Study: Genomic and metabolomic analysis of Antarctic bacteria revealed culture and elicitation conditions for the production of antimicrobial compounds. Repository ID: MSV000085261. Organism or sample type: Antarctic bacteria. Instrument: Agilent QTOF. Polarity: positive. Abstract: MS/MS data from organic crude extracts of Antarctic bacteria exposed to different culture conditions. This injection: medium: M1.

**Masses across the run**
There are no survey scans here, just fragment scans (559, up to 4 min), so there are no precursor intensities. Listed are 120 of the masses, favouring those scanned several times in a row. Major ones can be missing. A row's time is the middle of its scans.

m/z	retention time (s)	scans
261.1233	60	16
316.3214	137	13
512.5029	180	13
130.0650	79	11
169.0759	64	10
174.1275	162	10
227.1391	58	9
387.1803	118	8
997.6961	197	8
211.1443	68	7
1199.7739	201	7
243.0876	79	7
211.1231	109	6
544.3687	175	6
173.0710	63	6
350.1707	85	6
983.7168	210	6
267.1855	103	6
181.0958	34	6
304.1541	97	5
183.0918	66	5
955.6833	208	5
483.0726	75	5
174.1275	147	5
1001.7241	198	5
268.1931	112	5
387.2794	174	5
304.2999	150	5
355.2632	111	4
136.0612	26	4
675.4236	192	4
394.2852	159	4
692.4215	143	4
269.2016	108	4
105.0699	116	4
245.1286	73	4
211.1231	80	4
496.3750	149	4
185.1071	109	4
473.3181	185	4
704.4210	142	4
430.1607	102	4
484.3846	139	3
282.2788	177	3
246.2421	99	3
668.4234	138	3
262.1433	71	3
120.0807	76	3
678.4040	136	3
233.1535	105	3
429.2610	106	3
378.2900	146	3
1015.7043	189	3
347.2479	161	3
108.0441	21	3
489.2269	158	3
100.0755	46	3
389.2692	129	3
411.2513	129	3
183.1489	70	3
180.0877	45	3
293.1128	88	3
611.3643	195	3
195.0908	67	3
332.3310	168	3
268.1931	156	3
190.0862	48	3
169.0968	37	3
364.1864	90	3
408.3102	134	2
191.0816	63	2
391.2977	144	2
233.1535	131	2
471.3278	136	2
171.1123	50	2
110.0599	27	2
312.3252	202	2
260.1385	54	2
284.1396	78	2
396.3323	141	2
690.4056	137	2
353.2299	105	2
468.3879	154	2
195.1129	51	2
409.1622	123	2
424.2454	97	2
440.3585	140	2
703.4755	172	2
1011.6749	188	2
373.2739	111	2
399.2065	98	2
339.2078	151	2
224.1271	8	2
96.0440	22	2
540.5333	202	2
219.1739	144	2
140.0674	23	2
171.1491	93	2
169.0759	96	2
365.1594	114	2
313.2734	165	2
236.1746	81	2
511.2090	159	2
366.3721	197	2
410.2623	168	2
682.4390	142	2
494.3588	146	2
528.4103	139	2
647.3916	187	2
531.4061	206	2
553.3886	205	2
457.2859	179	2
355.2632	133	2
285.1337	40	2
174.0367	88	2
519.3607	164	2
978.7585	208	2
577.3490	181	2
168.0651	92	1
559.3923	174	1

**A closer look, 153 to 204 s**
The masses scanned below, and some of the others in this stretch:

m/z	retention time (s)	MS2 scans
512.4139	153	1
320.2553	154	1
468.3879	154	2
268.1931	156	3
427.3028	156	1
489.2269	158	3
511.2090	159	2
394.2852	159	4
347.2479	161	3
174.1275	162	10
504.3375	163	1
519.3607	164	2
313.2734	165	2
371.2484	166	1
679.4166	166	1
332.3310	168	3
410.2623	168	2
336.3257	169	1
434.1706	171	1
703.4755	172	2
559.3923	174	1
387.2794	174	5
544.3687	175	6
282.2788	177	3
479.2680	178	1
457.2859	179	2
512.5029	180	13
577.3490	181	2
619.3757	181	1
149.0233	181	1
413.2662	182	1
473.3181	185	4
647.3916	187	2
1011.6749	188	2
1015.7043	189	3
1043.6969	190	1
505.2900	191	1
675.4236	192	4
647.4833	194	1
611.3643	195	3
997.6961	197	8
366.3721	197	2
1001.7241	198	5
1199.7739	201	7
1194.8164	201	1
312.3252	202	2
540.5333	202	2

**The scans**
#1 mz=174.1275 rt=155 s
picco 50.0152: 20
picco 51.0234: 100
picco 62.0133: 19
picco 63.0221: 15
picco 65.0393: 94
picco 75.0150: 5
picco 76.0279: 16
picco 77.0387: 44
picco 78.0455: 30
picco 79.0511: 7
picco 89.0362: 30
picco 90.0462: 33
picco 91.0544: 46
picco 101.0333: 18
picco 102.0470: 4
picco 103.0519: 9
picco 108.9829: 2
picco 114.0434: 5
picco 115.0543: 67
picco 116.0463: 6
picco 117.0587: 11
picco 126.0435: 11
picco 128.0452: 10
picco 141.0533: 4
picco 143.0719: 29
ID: The ion is C12H16N+. Confidence 1.00.
Peaks: 115.0543 C9H7+; 91.0544 C7H7+; 77.0387 C6H5+; 65.0393 C5H5+; 63.0221 C5H3+; 51.0234 C4H3+

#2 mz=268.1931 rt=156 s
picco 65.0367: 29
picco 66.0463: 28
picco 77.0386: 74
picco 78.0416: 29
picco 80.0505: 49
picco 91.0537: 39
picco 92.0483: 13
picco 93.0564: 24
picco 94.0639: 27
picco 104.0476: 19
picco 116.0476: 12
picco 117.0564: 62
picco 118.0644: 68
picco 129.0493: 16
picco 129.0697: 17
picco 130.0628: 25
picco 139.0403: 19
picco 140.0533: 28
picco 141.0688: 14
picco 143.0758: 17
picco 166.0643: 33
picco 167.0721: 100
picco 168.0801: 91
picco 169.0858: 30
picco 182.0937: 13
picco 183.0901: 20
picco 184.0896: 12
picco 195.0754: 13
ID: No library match. No formula scored well. Fragments with one fitting formula: 80.0505 C5H6N+, 77.0386 C6H5+.

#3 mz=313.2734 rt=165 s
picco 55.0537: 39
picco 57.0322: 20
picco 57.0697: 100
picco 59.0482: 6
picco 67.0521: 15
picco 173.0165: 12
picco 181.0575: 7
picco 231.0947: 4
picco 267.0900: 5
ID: The ion is C19H37O3+. Confidence 1.00.
Chance of each structure for C19H36O3 [M+H]+: Glycidyl Palmitate, CCCCCCCCCCCCCCCC(=O)OCC1CO1: 9%; something else: 91%
Peaks: 59.0482 C3H7O+; 57.0697 C4H9+; 57.0322 C3H5O+; 55.0537 C4H7+

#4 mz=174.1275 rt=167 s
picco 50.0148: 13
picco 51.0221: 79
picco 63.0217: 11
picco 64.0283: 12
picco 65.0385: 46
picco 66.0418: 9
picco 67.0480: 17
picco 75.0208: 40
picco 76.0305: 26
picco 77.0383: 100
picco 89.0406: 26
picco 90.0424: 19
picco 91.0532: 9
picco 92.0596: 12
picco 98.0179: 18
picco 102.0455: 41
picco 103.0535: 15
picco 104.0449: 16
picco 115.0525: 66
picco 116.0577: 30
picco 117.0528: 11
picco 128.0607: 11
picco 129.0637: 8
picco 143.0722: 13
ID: The ion is C12H16N+. Confidence 1.00.
Peaks: 115.0525 C9H7+; 103.0535 C8H7+; 91.0532 C7H7+; 77.0383 C6H5+; 65.0385 C5H5+; 63.0217 C5H3+; 51.0221 C4H3+

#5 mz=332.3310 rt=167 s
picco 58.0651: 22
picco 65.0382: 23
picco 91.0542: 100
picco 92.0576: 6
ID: Benzyl-dimethyl-tetradecylammonium, CCCCCCCCCCCCCC[N+](C)(C)Cc1ccccc1 or a close isomer (C23H42N, [M]+). Confidence 0.93.
Peaks: 91.0542 C7H7+; 65.0382 C5H5+; 58.0651 C3H8N+

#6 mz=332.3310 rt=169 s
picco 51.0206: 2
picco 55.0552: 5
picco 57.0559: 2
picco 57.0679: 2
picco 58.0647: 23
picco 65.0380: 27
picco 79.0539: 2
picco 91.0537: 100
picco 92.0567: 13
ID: Benzyl-dimethyl-tetradecylammonium, CCCCCCCCCCCCCC[N+](C)(C)Cc1ccccc1 or a close isomer (C23H42N, [M]+). Confidence 0.93.
Peaks: 91.0537 C7H7+; 65.0380 C5H5+; 58.0647 C3H8N+; 55.0552 C4H7+

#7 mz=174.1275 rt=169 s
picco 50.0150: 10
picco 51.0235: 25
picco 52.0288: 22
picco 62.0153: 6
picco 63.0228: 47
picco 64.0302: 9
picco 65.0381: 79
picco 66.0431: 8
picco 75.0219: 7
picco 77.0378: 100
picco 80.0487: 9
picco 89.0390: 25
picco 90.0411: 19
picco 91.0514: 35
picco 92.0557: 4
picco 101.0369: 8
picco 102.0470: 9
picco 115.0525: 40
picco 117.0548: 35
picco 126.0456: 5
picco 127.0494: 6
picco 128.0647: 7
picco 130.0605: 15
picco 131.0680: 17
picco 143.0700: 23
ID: The ion is C12H16N+. Confidence 1.00.
Peaks: 115.0525 C9H7+; 101.0369 C8H5+; 89.0390 C7H5+; 80.0487 C5H6N+; 77.0378 C6H5+; 65.0381 C5H5+; 63.0228 C5H3+; 51.0235 C4H3+

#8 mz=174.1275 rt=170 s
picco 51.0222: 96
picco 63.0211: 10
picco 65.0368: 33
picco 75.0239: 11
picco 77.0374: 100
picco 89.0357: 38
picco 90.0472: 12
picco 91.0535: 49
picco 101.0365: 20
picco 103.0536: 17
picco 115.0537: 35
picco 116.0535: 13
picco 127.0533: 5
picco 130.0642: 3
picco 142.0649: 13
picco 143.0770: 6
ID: The ion is C12H16N+. Confidence 1.00.
Peaks: 115.0537 C9H7+; 103.0536 C8H7+; 91.0535 C7H7+; 77.0374 C6H5+; 65.0368 C5H5+; 63.0211 C5H3+; 51.0222 C4H3+

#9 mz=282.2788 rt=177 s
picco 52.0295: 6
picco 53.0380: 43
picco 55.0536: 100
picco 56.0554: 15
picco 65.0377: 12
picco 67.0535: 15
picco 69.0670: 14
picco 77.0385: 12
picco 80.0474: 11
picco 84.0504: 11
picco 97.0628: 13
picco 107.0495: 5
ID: The ion is C18H36NO+. Confidence 1.00.
Peaks: 77.0385 C6H5+; 67.0535 C5H7+; 65.0377 C5H5+; 55.0536 C4H7+; 53.0380 C4H5+

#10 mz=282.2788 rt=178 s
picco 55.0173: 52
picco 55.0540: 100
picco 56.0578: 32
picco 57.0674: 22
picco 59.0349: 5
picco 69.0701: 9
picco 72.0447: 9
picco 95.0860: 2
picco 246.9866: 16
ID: The ion is C18H36NO+. Confidence 1.00. Likely class: Fatty Acyls.
Peaks: 72.0447 C3H6NO+; 69.0701 C5H9+; 55.0540 C4H7+; 55.0173 C3H3O+

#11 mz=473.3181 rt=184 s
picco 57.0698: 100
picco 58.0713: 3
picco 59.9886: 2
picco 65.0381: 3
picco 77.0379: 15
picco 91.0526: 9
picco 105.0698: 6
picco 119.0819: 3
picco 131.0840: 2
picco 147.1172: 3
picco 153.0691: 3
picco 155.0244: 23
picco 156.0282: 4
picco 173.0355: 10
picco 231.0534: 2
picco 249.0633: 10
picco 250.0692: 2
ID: The ion is C29H46O3P+. Confidence 0.98. Likely class: Benzene and substituted derivatives.
Peaks: 173.0355 C7H10O3P+; 105.0698 C8H9+; 91.0526 C7H7+; 77.0379 C6H5+; 57.0698 C4H9+

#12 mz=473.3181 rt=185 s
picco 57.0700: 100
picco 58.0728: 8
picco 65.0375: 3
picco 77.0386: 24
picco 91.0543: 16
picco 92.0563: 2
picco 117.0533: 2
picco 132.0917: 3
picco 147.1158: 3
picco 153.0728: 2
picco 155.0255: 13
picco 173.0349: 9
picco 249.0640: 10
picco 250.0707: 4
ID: The ion is C29H46O3P+. Confidence 0.98.
Peaks: 173.0349 C7H10O3P+; 91.0543 C7H7+; 77.0386 C6H5+; 57.0700 C4H9+

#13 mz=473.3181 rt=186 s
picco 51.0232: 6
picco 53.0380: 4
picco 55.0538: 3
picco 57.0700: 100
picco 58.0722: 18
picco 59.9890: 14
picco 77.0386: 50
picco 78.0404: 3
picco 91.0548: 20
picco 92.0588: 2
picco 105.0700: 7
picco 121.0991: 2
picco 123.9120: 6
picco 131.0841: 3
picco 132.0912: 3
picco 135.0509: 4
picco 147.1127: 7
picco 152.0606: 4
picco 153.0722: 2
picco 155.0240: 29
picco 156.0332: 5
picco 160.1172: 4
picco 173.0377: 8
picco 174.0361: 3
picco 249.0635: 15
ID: The ion is C29H46O3P+. Confidence 0.98.
Peaks: 105.0700 C8H9+; 91.0548 C7H7+; 77.0386 C6H5+; 57.0700 C4H9+; 53.0380 C4H5+; 51.0232 C4H3+

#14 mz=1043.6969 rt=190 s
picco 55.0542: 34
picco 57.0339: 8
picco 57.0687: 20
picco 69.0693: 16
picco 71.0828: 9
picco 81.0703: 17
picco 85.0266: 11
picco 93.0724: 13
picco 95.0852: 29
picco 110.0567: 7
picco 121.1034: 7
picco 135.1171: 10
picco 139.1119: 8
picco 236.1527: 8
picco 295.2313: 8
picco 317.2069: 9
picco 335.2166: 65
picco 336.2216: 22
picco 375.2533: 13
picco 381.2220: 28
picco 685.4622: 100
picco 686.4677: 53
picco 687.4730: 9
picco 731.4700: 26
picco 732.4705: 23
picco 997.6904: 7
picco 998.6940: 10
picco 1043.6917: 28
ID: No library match. No formula scored well. Fragments with one fitting formula: 135.1171 C10H15+, 81.0703 C6H9+, 69.0693 C5H9+, 57.0687 C4H9+, 57.0339 C3H5O+, 55.0542 C4H7+.

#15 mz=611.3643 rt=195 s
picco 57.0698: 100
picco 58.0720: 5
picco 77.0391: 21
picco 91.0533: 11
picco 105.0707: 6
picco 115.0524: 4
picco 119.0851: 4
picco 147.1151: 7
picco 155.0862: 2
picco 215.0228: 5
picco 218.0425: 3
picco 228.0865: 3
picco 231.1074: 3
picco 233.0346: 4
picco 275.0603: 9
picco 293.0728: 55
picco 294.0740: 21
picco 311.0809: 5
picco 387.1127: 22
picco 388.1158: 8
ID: C40H52O3P+; most likely C40H51O3P as [M+H]+. No structure assigned. Confidence 0.97. Likely class: Benzene and substituted derivatives.
Chance of each structure for C40H51O3P [M+H]+: CC(C)(C)c1ccc(OP(=O)(Oc2ccc(C(C)(C)C)cc2C(C)(C)C)c2ccc(-c3ccccc3)cc2)c(C(C)(C)C)c1: 7%; CC(C)(C)c1ccc(OP(Oc2ccccc2-c2ccccc2)Oc2ccc(C(C)(C)C)cc2C(C)(C)C)c(C(C)(C)C)c1 (in silico): 5%; CC(C)(C)c1ccc(OP(Oc2ccc(-c3ccccc3)cc2)Oc2ccc(C(C)(C)C)cc2C(C)(C)C)c(C(C)(C)C)c1 (in silico): 3%; something else: 85%
Peaks: 387.1127 C24H20O3P+; 311.0809 C18H16O3P+; 233.0346 C12H10O3P+; 147.1151 C11H15+; 115.0524 C9H7+; 105.0707 C8H9+; 91.0533 C7H7+; 77.0391 C6H5+; 57.0698 C4H9+

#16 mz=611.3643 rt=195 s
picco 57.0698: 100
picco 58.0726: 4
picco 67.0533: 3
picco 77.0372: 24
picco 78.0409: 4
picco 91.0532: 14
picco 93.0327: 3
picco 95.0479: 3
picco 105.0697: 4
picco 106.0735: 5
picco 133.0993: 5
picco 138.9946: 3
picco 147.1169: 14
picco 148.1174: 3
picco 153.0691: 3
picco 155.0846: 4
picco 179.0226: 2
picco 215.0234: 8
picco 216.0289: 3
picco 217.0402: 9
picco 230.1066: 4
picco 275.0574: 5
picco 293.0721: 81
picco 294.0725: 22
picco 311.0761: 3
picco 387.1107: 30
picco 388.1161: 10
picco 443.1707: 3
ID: C40H52O3P+; most likely C40H51O3P as [M+H]+. No structure assigned. Confidence 0.97. Likely class: Benzene and substituted derivatives.
Chance of each structure for C40H51O3P [M+H]+: CC(C)(C)c1ccc(OP(=O)(Oc2ccc(C(C)(C)C)cc2C(C)(C)C)c2ccc(-c3ccccc3)cc2)c(C(C)(C)C)c1: 7%; CC(C)(C)c1ccc(OP(Oc2ccccc2-c2ccccc2)Oc2ccc(C(C)(C)C)cc2C(C)(C)C)c(C(C)(C)C)c1 (in silico): 5%; CC(C)(C)c1ccc(OP(Oc2ccc(-c3ccccc3)cc2)Oc2ccc(C(C)(C)C)cc2C(C)(C)C)c(C(C)(C)C)c1 (in silico): 3%; something else: 85%
Peaks: 387.1107 C24H20O3P+; 147.1169 C11H15+; 133.0993 C10H13+; 91.0532 C7H7+; 77.0372 C6H5+; 57.0698 C4H9+

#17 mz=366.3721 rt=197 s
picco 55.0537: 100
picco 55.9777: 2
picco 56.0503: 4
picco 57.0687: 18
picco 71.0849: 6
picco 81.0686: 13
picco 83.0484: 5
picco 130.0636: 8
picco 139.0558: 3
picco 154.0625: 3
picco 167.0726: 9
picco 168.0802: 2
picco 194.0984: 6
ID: Ion C24H48NO+; neutral C24H47NO, RDBE 2; structure open.
Peaks: 83.0484 C5H7O+; 81.0686 C6H9+; 71.0849 C5H11+; 57.0687 C4H9+; 55.0537 C4H7+

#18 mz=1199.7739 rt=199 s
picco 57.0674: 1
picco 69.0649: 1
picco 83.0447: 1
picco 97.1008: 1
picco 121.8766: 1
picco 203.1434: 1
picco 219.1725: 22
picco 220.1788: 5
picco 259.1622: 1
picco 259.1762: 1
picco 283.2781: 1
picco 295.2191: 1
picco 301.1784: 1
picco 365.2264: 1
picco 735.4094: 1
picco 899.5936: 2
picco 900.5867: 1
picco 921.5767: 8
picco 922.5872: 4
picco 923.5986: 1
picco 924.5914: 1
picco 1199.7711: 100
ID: Antioxidant 1010, CC(C)(C)c1cc(CCC(=O)OCC(COC(=O)CCc2cc(C(C)(C)C)c(O)c(C(C)(C)C)c2)(COC(=O)CCc2cc(C(C)(C)C)c(O)c(C(C)(C)C)c2)COC(=O)CCc2cc(C(C)(C)C)c(O)c(C(C)(C)C)c2)cc(C(C)(C)C)c1O; C73H108O12, [M+Na]+. No standard was run. Confidence 0.91.
Chance of each structure for C73H108O12 [M+Na]+: Antioxidant 1010, CC(C)(C)c1cc(CCC(=O)OCC(COC(=O)CCc2cc(C(C)(C)C)c(O)c(C(C)(C)C)c2)(COC(=O)CCc2cc(C(C)(C)C)c(O)c(C(C)(C)C)c2)COC(=O)CCc2cc(C(C)(C)C)c(O)c(C(C)(C)C)c2)cc(C(C)(C)C)c1O: 91%; something else: 9%
Peaks: 1199.7711 precursor; 203.1434 C14H19O+

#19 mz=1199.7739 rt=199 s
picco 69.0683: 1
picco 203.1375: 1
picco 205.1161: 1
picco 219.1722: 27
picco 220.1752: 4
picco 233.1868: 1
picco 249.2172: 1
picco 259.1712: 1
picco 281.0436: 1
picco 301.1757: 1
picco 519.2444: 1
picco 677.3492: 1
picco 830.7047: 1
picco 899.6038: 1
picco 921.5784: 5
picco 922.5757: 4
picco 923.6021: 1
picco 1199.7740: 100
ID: Antioxidant 1010, CC(C)(C)c1cc(CCC(=O)OCC(COC(=O)CCc2cc(C(C)(C)C)c(O)c(C(C)(C)C)c2)(COC(=O)CCc2cc(C(C)(C)C)c(O)c(C(C)(C)C)c2)COC(=O)CCc2cc(C(C)(C)C)c(O)c(C(C)(C)C)c2)cc(C(C)(C)C)c1O; C73H108O12, [M+Na]+. No standard was run. Confidence 0.92.
Chance of each structure for C73H108O12 [M+Na]+: Antioxidant 1010, CC(C)(C)c1cc(CCC(=O)OCC(COC(=O)CCc2cc(C(C)(C)C)c(O)c(C(C)(C)C)c2)(COC(=O)CCc2cc(C(C)(C)C)c(O)c(C(C)(C)C)c2)COC(=O)CCc2cc(C(C)(C)C)c(O)c(C(C)(C)C)c2)cc(C(C)(C)C)c1O: 92%; something else: 8%
Peaks: 1199.7740 precursor; 249.2172 C15H30NaO+

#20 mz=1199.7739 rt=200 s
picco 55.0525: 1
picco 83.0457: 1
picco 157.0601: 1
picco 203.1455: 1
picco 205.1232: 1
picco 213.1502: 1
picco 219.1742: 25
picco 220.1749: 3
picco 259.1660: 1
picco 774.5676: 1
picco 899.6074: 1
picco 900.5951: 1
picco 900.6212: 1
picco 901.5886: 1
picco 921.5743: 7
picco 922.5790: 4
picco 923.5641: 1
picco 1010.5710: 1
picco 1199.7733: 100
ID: Antioxidant 1010, CC(C)(C)c1cc(CCC(=O)OCC(COC(=O)CCc2cc(C(C)(C)C)c(O)c(C(C)(C)C)c2)(COC(=O)CCc2cc(C(C)(C)C)c(O)c(C(C)(C)C)c2)COC(=O)CCc2cc(C(C)(C)C)c(O)c(C(C)(C)C)c2)cc(C(C)(C)C)c1O; C73H108O12, [M+Na]+. No standard was run. Confidence 0.92.
Chance of each structure for C73H108O12 [M+Na]+: Antioxidant 1010, CC(C)(C)c1cc(CCC(=O)OCC(COC(=O)CCc2cc(C(C)(C)C)c(O)c(C(C)(C)C)c2)(COC(=O)CCc2cc(C(C)(C)C)c(O)c(C(C)(C)C)c2)COC(=O)CCc2cc(C(C)(C)C)c(O)c(C(C)(C)C)c2)cc(C(C)(C)C)c1O: 92%; something else: 8%
Peaks: 1199.7733 precursor; 219.1742 C15H23O+ (*Cc1cc(C(C)(C)C)c(O)c(C(C)(C)C)c1); 205.1232 C13H17O2+

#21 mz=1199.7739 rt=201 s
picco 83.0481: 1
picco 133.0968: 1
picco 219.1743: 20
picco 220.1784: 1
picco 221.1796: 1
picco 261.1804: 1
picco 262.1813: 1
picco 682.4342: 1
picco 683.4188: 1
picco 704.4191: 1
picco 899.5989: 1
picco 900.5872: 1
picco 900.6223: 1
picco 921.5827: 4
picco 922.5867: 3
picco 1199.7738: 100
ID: Antioxidant 1010, CC(C)(C)c1cc(CCC(=O)OCC(COC(=O)CCc2cc(C(C)(C)C)c(O)c(C(C)(C)C)c2)(COC(=O)CCc2cc(C(C)(C)C)c(O)c(C(C)(C)C)c2)COC(=O)CCc2cc(C(C)(C)C)c(O)c(C(C)(C)C)c2)cc(C(C)(C)C)c1O; C73H108O12, [M+Na]+. No standard was run. Confidence 0.91.
Chance of each structure for C73H108O12 [M+Na]+: Antioxidant 1010, CC(C)(C)c1cc(CCC(=O)OCC(COC(=O)CCc2cc(C(C)(C)C)c(O)c(C(C)(C)C)c2)(COC(=O)CCc2cc(C(C)(C)C)c(O)c(C(C)(C)C)c2)COC(=O)CCc2cc(C(C)(C)C)c(O)c(C(C)(C)C)c2)cc(C(C)(C)C)c1O: 91%; something else: 9%
Peaks: 1199.7738 precursor; 683.4188 C40H59O9+; 219.1743 C15H23O+ (*Cc1cc(C(C)(C)C)c(O)c(C(C)(C)C)c1)

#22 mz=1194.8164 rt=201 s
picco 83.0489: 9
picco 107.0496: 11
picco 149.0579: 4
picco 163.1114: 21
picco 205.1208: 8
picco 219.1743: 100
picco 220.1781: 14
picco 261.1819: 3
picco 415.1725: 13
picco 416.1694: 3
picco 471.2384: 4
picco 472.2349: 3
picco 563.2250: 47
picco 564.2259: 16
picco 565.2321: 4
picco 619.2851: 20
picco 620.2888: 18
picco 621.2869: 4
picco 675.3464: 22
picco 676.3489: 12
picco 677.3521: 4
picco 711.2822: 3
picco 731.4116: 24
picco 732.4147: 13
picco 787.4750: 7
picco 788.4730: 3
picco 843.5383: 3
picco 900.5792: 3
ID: Appears at about the same time as scan 18, and the two masses fit one molecule, C73H108O12, as [M+Na]+ there and [M+NH4]+ here. [M+NH4]+ of C73H108O12, probably Antioxidant 1010, CC(C)(C)c1cc(CCC(=O)OCC(COC(=O)CCc2cc(C(C)(C)C)c(O)c(C(C)(C)C)c2)(COC(=O)CCc2cc(C(C)(C)C)c(O)c(C(C)(C)C)c2)COC(=O)CCc2cc(C(C)(C)C)c(O)c(C(C)(C)C)c2)cc(C(C)(C)C)c1O. Confidence 0.81.
Chance of each structure for C73H108O12 [M+NH4]+: Antioxidant 1010, CC(C)(C)c1cc(CCC(=O)OCC(COC(=O)CCc2cc(C(C)(C)C)c(O)c(C(C)(C)C)c2)(COC(=O)CCc2cc(C(C)(C)C)c(O)c(C(C)(C)C)c2)COC(=O)CCc2cc(C(C)(C)C)c(O)c(C(C)(C)C)c2)cc(C(C)(C)C)c1O: 81%; something else: 19%
Peaks: 787.4750 C48H67O9+; 732.4147 C43H58NO9+; 731.4116 C44H59O9+; 676.3489 C39H50NO9+; 675.3464 C40H51O9+; 415.1725 C23H27O7+; 219.1743 C15H23O+ (*Cc1cc(C(C)(C)C)c(O)c(C(C)(C)C)c1); 205.1208 C13H17O2+; 163.1114 C11H15O+; 149.0579 C9H9O2+; 107.0496 C7H7O+ hydroxybenzyl; 83.0489 C5H7O+

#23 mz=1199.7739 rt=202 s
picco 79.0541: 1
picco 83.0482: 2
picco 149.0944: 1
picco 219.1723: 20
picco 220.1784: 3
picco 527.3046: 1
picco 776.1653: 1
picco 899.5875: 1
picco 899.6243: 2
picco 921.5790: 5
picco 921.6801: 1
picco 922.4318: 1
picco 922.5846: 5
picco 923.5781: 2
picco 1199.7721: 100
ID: Antioxidant 1010, CC(C)(C)c1cc(CCC(=O)OCC(COC(=O)CCc2cc(C(C)(C)C)c(O)c(C(C)(C)C)c2)(COC(=O)CCc2cc(C(C)(C)C)c(O)c(C(C)(C)C)c2)COC(=O)CCc2cc(C(C)(C)C)c(O)c(C(C)(C)C)c2)cc(C(C)(C)C)c1O; C73H108O12, [M+Na]+. No standard was run. Confidence 0.91.
Chance of each structure for C73H108O12 [M+Na]+: Antioxidant 1010, CC(C)(C)c1cc(CCC(=O)OCC(COC(=O)CCc2cc(C(C)(C)C)c(O)c(C(C)(C)C)c2)(COC(=O)CCc2cc(C(C)(C)C)c(O)c(C(C)(C)C)c2)COC(=O)CCc2cc(C(C)(C)C)c(O)c(C(C)(C)C)c2)cc(C(C)(C)C)c1O: 91%; something else: 9%
Peaks: 1199.7721 precursor; 83.0482 C5H7O+

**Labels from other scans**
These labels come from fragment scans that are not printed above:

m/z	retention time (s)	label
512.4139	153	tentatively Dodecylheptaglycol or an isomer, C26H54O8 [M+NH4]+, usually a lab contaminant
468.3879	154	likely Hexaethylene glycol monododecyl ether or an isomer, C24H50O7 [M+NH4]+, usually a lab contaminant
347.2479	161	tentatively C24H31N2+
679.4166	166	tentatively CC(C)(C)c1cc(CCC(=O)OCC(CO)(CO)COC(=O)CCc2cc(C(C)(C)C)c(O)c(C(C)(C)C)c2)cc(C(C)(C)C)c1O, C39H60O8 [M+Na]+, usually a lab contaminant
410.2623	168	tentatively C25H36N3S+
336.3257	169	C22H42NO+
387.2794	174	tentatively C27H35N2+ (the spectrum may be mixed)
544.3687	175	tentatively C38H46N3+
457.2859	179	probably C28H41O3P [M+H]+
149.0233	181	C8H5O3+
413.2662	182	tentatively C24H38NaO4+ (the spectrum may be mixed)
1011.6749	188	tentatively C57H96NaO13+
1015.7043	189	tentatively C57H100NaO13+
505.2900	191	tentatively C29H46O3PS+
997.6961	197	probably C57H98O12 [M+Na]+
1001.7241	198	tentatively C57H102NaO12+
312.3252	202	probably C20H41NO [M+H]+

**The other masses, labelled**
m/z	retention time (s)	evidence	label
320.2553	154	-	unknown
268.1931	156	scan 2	unknown
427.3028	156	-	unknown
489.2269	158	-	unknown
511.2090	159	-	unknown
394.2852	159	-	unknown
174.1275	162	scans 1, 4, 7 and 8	C12H16N+
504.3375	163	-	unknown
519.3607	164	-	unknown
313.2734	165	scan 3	C19H37O3+
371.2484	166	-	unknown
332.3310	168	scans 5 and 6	Benzyl-dimethyl-tetradecylammonium or an isomer, C23H42N [M]+, usually a lab contaminant
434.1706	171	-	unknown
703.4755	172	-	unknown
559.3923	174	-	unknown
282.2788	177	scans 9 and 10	C18H36NO+
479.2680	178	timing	probably [M+Na]+ of the molecule that gives 457.2859 (C28H41O3P)
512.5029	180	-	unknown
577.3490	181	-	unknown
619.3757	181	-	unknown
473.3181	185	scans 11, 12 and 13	C29H46O3P+
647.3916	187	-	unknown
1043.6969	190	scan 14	unknown
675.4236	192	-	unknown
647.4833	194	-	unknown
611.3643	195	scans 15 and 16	probably C40H51O3P [M+H]+
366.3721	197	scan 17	C24H48NO+
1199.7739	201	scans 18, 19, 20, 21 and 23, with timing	probably [M+Na]+ of the molecule that gives 1194.8164 (likely Antioxidant 1010), usually a lab contaminant
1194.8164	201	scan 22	likely Antioxidant 1010, C73H108O12 [M+NH4]+, usually a lab contaminant
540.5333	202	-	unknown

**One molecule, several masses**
- At 179 s, 2 masses probably come from one molecule, C28H41O3P: 457.2859 [M+H]+ and 479.2680 [M+Na]+.
- At 201 s, 2 masses probably come from one molecule, likely Antioxidant 1010 (C73H108O12), usually a lab contaminant: 1194.8164 [M+NH4]+ and 1199.7739 [M+Na]+.